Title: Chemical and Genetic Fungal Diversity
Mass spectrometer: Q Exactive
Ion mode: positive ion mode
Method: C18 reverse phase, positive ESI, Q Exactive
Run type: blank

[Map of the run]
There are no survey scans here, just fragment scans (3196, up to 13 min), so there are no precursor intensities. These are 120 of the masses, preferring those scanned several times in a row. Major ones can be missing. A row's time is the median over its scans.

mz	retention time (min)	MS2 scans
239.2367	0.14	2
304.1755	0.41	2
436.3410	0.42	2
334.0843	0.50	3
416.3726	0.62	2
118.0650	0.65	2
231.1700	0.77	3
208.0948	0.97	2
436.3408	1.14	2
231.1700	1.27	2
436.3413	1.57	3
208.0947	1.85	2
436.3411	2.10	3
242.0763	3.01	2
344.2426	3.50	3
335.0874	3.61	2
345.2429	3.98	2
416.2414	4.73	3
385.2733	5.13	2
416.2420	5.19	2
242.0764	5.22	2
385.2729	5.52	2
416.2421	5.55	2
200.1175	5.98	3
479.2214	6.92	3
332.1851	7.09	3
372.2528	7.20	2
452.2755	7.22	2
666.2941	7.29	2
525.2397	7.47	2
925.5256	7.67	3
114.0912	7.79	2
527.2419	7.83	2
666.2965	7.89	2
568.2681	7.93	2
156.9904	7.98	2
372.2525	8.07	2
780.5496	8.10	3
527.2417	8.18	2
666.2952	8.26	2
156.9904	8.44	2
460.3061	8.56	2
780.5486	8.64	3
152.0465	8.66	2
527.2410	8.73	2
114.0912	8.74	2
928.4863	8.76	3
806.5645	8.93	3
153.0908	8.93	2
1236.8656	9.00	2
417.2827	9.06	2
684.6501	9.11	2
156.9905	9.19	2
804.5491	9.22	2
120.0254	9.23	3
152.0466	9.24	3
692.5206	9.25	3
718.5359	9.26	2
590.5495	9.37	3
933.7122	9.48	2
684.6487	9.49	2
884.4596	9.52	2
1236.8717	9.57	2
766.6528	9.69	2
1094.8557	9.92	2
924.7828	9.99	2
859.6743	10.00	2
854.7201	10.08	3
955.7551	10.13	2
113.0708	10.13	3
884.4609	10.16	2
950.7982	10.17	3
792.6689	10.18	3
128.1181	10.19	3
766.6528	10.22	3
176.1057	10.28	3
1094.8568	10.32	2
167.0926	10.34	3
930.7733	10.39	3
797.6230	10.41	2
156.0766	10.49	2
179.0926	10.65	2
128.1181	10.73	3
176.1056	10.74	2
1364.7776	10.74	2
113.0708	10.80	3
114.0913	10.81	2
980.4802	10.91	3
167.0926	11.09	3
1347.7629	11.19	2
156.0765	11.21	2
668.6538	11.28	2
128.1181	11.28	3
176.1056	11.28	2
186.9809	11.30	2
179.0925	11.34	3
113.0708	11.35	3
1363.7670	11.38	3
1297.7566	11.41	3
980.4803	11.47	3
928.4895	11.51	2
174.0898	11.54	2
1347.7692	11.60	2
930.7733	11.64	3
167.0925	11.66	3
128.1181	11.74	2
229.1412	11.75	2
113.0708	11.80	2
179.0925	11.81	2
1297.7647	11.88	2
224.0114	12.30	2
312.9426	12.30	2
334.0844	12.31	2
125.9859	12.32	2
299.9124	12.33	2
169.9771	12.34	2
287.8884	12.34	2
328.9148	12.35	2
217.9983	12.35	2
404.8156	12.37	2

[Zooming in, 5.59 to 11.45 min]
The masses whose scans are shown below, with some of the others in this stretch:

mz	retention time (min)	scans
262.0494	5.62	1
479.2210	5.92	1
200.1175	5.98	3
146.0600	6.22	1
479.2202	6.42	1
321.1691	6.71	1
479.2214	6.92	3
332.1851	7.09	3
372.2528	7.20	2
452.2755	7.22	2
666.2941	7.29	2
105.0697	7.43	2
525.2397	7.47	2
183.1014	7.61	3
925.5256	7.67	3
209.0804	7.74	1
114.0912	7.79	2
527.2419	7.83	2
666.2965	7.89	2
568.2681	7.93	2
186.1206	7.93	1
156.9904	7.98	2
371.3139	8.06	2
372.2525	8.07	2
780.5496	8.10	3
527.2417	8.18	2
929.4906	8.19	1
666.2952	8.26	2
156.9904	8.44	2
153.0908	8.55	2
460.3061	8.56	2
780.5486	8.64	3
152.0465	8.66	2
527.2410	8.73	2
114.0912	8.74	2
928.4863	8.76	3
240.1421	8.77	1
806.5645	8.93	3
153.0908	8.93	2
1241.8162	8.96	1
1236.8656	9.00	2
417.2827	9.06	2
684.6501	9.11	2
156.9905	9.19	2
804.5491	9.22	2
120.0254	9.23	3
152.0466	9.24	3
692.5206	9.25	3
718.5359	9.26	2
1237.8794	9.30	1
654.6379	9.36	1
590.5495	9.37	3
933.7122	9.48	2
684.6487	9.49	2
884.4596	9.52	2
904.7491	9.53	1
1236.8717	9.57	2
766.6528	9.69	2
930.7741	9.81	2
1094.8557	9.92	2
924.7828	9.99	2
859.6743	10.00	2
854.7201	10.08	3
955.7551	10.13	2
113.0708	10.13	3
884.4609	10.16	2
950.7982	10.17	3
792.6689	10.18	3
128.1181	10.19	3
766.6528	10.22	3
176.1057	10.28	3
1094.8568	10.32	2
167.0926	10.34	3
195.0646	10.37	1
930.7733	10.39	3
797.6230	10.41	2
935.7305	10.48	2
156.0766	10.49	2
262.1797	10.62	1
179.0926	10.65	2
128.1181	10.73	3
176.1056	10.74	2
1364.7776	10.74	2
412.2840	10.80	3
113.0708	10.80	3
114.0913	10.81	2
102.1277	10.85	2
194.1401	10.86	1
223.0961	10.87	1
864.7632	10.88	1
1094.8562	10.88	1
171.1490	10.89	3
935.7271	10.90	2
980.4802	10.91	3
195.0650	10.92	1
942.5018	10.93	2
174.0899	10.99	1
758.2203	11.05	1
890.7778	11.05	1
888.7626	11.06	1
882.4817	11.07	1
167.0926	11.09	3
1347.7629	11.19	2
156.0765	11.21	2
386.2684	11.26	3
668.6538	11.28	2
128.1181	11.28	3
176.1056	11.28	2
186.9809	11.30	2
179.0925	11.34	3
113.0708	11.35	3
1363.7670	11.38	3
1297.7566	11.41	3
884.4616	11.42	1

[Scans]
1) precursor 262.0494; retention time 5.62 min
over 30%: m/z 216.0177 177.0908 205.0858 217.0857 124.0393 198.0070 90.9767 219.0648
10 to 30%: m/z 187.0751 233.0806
Reads as calcium adduct ion (CaC7H15N4O2Cl+). Confidence 0.64.

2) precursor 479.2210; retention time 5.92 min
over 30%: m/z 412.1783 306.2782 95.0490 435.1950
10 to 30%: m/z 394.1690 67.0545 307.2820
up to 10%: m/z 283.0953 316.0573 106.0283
Low-mass fragments fit 95.0490 C6H7O+, 67.0545 C5H7+.

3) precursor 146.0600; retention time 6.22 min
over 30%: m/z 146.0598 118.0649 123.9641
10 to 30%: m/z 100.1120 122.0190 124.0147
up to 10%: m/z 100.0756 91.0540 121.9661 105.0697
Neutral losses: CO to 118.0649. Ion formula C9H8NO+; adduct and structure open. This scan alone may not settle the call.

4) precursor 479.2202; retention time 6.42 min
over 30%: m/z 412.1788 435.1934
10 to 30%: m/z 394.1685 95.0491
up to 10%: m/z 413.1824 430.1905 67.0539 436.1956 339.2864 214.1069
Low-mass fragments fit 95.0491 C6H7O+, 67.0539 C5H7+. Candidate ion formulas, none certain: C24H35N2O6S+, score 0.27.

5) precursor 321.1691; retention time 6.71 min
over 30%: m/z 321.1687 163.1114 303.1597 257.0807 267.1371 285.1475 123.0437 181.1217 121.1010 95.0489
Neutral losses: H2O to 303.1597, 2 H2O to 285.1475, 3 H2O to 267.1371. Ion C18H25O5+, likely [M+H]+ of C18H24O5; structure open. Confidence 0.86.

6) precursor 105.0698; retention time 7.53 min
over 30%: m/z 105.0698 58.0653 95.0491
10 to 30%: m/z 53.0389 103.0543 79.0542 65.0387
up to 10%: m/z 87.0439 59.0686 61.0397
Ion formula C8H9+; adduct and structure open.

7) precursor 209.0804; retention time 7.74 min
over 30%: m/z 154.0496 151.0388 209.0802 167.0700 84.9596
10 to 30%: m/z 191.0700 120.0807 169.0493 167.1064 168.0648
Neutral losses: H2O to 191.0700, C2H2O to 167.0700. Low-mass fragments fit 169.0493 C8H9O4+, 154.0496 C7H8NO3+.

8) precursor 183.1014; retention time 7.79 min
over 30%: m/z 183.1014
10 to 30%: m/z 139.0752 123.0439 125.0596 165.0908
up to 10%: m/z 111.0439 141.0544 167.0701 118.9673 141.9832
Neutral losses: H2O to 165.0908, C3H6 to 141.0544. Ion C10H15O3+, likely [M+H]+ of C10H14O3; structure open. Confidence 0.81.

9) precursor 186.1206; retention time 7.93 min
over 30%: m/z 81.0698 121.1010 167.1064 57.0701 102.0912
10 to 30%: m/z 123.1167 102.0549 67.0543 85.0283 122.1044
Ion C10H17O3+, likely [M+H]+ of C10H16O3; structure open. What was isolated is the M+1 isotope of that ion. Confidence 0.85.

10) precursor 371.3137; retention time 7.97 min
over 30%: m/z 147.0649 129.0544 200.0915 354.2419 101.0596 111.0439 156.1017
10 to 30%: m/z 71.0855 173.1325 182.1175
[M+H]+ of C22H42O4; best candidate, uncertain: Di(2-ethylhexyl) adipate, CCCCC(CC)COC(=O)CCCCC(=O)OCC(CC)CCCC. This scan alone may not settle the call. Confidence 0.63.
Chance of each structure for C22H42O4 [M+H]+:
Di(2-ethylhexyl) adipate, CCCCC(CC)COC(=O)CCCCC(=O)OCC(CC)CCCC: 0.63
none of these: 0.37

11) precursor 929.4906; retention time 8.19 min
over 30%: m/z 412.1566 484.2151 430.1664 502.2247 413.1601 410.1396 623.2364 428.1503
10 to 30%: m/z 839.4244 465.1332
Unassigned.

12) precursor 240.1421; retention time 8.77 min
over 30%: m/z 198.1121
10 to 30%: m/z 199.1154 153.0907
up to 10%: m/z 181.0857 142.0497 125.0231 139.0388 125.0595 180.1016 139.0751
Best ion formula, uncertain: C12H19N2O3+. What was isolated is the M+1 isotope of that ion. Confidence 0.85.

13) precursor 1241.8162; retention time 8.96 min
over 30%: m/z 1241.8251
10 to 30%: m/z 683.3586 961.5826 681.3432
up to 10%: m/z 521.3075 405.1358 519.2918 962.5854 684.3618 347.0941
No annotation.

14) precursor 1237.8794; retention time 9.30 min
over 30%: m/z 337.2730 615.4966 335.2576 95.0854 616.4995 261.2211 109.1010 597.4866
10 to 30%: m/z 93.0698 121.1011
Low-mass fragments fit 121.1011 C9H13+, 109.1010 C8H13+, 95.0854 C7H11+, 93.0698 C7H9+.

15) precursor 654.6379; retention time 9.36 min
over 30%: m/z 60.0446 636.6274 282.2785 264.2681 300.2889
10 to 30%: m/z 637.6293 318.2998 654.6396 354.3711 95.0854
Neutral losses: H2O to 636.6274. Tentatively the lipid Cer 41:0;O3 (C41H83NO4, [M+H]+). Confidence 0.57.

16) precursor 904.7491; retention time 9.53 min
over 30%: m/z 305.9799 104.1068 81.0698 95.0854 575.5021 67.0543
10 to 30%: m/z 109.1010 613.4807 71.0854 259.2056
Low-mass fragments fit 109.1010 C8H13+, 104.1068 C5H14NO+, 95.0854 C7H11+, 81.0698 C6H9+, 67.0543 C5H7+.

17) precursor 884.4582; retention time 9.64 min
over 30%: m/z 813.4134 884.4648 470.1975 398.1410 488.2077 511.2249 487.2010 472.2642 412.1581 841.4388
Not annotated.

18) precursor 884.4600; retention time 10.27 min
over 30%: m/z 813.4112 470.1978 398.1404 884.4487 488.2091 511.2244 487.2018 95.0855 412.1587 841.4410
Low-mass fragments fit 95.0855 C7H11+.

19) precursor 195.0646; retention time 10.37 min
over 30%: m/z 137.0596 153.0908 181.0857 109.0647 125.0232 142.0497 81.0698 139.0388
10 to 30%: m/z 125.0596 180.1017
Neutral losses: C3H2O3 to 109.0647. Ion C10H11O4+, likely [M+H]+ of C10H10O4; structure open. Confidence 0.80.

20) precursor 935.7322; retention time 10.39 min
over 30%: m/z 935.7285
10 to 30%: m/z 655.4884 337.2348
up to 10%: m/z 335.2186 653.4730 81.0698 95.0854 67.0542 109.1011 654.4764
Best ion formula, uncertain: C57H100NaO8+.

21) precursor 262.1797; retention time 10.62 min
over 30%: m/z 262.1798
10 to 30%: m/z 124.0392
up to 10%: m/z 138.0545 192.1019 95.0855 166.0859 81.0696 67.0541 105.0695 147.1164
Ion C16H24NO2+, likely [M+H]+ of C16H23NO2; structure open. Confidence 0.90.
Chance of each structure for C16H23NO2 [M+H]+:
deoxy-PF1140, CC1CC(C)C2c3c(ccnc3O)OC(C)C2(C)C1: 0.04
C=CC1(C)CC(C)CC(C)C1c1c(O)cc[nH]c1=O: 0.04
CCC1CC(CC)C2C3CC(c4c(O)[nH]c(O)c43)C12: 0.03
none of these: 0.89

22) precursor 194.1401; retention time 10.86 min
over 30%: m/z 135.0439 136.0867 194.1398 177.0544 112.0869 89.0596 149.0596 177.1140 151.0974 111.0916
Neutral losses: NH3 to 177.1140. Best ion formula, uncertain: C9H16N5+. This scan alone may not settle the call. Confidence 0.83.

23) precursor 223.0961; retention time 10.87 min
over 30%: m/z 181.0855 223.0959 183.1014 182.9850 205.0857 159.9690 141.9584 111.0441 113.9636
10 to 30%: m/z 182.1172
Neutral losses: H2O to 205.0857, C2H2O to 181.0855. Ion C12H15O4+, likely [M+H]+ of C12H14O4; structure open. Confidence 0.86.

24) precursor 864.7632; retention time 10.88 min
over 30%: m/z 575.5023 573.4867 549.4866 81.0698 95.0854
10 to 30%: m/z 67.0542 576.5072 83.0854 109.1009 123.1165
Best ion formula, uncertain: C53H102NO7+.

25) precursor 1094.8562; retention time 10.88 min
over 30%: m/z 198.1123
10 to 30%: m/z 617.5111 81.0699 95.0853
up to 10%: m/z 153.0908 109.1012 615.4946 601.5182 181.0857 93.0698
Low-mass fragments fit 109.1012 C8H13+, 95.0853 C7H11+, 81.0699 C6H9+.

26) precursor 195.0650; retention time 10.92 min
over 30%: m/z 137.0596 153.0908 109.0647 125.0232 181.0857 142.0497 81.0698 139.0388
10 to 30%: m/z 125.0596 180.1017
Neutral losses: C3H2O3 to 109.0647. Ion C10H11O4+, likely [M+H]+ of C10H10O4; structure open. Confidence 0.80.

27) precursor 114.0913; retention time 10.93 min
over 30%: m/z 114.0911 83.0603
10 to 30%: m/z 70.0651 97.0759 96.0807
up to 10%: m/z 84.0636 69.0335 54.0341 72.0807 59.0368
Neutral losses: H2O to 96.0807, C2H2O to 72.0807, C2H7N to 69.0335. Ion C6H12NO+, likely [M+H]+ of C6H11NO; structure open.

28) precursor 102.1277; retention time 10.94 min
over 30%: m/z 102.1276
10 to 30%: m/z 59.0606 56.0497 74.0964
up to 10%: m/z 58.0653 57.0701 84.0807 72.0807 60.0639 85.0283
Neutral losses: C2H4 to 74.0964, C2H7N to 57.0701. Ion formula C6H16N+; adduct and structure open.

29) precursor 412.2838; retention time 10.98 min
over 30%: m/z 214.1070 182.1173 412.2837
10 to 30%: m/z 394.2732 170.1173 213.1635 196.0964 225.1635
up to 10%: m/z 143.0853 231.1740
Neutral losses: H2O to 394.2732. Ion formula C26H38NO3+; adduct and structure open. Confidence 0.99. Likely class: Prenol lipids.

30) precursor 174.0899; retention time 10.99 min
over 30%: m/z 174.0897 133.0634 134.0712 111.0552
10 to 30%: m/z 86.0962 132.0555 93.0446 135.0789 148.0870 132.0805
Neutral losses: C2H2O to 132.0805. Low-mass fragments fit 134.0712 C7H8N3+, 132.0805 C9H10N+, 132.0555 C7H6N3+, 86.0962 C5H12N+.

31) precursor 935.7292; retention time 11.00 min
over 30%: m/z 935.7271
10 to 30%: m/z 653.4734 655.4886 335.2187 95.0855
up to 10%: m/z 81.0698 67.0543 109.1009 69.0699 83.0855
Best ion formula, uncertain: C57H100NaO8+.

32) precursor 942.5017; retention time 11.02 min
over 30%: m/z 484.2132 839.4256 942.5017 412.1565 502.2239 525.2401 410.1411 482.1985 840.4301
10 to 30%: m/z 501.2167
Unknown.

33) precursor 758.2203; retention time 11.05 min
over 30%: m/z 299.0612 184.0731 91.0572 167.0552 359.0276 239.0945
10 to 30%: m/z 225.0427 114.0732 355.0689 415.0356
Likely siloxane background ion. Confidence 0.95.

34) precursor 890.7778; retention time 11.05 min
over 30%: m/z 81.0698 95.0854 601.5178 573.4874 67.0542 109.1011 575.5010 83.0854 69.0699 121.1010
Ion C55H104NO7+, likely [M+NH4]+ of C55H100O7; structure open. Confidence 0.90. Likely class: Glycerolipids.

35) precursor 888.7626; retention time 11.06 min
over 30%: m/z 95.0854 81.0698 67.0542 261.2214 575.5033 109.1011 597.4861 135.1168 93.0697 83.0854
Best ion formula, uncertain: C55H102NO7+.

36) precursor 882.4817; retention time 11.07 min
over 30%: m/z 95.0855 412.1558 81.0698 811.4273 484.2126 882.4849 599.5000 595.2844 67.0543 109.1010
Low-mass fragments fit 109.1010 C8H13+, 95.0855 C7H11+, 81.0698 C6H9+, 67.0543 C5H7+.

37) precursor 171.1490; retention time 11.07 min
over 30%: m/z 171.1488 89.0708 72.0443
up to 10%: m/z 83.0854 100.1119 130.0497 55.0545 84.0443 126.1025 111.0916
Ion C9H19N2O+, likely [M+H]+ of C9H18N2O; structure open. Confidence 0.88.
Chance of each structure for C9H18N2O [M+H]+:
3-Cyclohexyl-1,1-dimethylurea, CN(C)C(=O)NC1CCCCC1: 0.27
none of these: 0.73

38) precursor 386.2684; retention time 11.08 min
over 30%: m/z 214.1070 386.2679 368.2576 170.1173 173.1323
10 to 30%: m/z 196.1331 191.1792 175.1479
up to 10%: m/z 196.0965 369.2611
Neutral losses: H2O to 368.2576. Ion C24H36NO3+, likely [M+H]+ of C24H35NO3; structure open. Confidence 0.92.

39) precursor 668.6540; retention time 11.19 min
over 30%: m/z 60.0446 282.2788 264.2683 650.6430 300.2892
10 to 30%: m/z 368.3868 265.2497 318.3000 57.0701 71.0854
Neutral losses: H2O to 650.6430. Likely the lipid Cer 42:0;O3 (C42H85NO4, [M+H]+). Confidence 0.73.

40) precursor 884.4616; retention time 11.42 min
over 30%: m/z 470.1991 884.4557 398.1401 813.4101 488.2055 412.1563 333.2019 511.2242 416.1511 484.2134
Unassigned.

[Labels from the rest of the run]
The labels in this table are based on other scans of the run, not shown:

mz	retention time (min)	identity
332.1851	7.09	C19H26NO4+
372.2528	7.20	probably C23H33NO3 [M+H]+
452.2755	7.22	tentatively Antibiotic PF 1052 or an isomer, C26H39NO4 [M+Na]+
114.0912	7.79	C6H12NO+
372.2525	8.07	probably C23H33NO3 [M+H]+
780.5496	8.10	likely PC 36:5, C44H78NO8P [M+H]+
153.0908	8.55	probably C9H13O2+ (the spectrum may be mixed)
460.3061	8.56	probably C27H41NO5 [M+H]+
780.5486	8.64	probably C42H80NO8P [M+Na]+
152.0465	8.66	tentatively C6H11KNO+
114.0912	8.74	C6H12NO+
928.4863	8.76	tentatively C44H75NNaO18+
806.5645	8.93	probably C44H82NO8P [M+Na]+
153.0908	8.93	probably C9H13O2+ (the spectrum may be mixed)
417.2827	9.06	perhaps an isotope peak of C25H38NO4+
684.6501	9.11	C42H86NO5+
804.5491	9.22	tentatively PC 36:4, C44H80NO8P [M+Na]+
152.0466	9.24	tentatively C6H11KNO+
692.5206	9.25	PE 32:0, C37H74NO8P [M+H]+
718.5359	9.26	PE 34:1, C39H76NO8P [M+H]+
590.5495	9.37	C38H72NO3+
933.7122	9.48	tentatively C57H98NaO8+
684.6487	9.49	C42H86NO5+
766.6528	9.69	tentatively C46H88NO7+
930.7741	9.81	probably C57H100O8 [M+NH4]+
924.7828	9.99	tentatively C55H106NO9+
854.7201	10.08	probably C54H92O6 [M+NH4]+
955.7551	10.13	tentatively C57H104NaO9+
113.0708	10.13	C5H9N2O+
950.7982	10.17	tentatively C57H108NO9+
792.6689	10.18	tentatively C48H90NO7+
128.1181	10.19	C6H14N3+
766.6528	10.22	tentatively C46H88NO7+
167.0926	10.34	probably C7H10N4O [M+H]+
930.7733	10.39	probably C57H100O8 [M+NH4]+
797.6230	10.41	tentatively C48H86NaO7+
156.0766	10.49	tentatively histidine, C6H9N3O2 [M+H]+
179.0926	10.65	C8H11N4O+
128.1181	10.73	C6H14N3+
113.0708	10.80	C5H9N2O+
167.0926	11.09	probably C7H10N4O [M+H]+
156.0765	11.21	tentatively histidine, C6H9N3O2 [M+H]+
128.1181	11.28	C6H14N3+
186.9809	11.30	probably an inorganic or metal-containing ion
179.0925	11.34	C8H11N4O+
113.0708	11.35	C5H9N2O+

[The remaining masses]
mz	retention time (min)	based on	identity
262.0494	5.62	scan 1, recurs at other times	probably a calcium adduct ion (perhaps background, or a peak's tail)
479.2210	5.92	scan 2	unknown
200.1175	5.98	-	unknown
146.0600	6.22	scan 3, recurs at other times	probably C9H8NO+ (perhaps background, or a peak's tail)
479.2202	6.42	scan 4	unknown
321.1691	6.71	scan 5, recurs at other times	probably C18H24O5 [M+H]+ (perhaps background, or a peak's tail)
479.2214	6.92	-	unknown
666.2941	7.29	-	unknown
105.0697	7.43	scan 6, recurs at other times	probably C8H9+ (perhaps background, or a peak's tail)
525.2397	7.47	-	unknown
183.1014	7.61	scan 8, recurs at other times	probably C10H14O3 [M+H]+ (perhaps background, or a peak's tail)
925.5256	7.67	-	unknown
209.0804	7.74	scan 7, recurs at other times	unknown (perhaps background, or a peak's tail)
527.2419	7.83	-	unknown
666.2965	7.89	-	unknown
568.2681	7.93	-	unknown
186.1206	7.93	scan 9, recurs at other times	perhaps an isotope peak of C10H17O3+ (perhaps background, or a peak's tail)
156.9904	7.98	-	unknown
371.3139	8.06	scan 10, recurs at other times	tentatively Di(2-ethylhexyl) adipate, C22H42O4 [M+H]+, usually a lab contaminant (perhaps background, or a peak's tail)
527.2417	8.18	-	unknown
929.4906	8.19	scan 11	unknown
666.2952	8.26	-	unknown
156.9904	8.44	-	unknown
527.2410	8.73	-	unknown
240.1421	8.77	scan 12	perhaps an isotope peak of C12H19N2O3+
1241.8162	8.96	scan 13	unknown
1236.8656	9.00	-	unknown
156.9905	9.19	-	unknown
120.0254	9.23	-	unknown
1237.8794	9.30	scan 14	unknown
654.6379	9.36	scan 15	tentatively Cer 41:0;O3, C41H83NO4 [M+H]+
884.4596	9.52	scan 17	unknown
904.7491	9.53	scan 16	unknown
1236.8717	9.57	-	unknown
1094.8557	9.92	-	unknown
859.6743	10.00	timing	probably [M+Na]+ of the molecule that gives 854.7201 (C54H92O6)
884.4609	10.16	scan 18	unknown
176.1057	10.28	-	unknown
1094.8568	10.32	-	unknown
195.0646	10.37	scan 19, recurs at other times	probably C10H10O4 [M+H]+ (perhaps background, or a peak's tail)
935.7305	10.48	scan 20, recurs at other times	tentatively C57H100NaO8+ (perhaps background, or a peak's tail)
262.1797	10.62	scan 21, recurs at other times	probably C16H23NO2 [M+H]+ (perhaps background, or a peak's tail)
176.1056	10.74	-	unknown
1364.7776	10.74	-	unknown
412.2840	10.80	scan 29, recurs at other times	C26H38NO3+ (perhaps background, or a peak's tail)
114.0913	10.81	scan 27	probably C6H11NO [M+H]+
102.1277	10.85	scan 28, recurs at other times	probably C6H16N+ (perhaps background, or a peak's tail)
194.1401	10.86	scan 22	tentatively C9H16N5+
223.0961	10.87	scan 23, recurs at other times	probably C12H14O4 [M+H]+ (perhaps background, or a peak's tail)
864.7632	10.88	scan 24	tentatively C53H102NO7+
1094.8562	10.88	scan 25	unknown
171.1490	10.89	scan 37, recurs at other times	probably C9H18N2O [M+H]+ (perhaps background, or a peak's tail)
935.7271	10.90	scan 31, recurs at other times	tentatively C57H100NaO8+ (perhaps background, or a peak's tail)
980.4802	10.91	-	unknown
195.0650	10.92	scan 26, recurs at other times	probably C10H10O4 [M+H]+ (perhaps background, or a peak's tail)
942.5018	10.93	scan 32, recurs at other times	unknown (perhaps background, or a peak's tail)
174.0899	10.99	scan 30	unknown
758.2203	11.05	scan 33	probably a siloxane background ion
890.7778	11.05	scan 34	probably C55H100O7 [M+NH4]+
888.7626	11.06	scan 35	tentatively C55H102NO7+
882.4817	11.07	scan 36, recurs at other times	unknown (perhaps background, or a peak's tail)
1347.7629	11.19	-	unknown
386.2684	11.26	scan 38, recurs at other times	probably C24H35NO3 [M+H]+ (perhaps background, or a peak's tail)
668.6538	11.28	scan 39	likely Cer 42:0;O3, C42H85NO4 [M+H]+
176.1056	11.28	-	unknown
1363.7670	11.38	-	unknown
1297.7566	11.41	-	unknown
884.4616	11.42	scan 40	unknown

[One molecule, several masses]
- At 10.08 min, 2 masses probably come from one molecule, C54H92O6: 854.7201 [M+NH4]+ and 859.6743 [M+Na]+.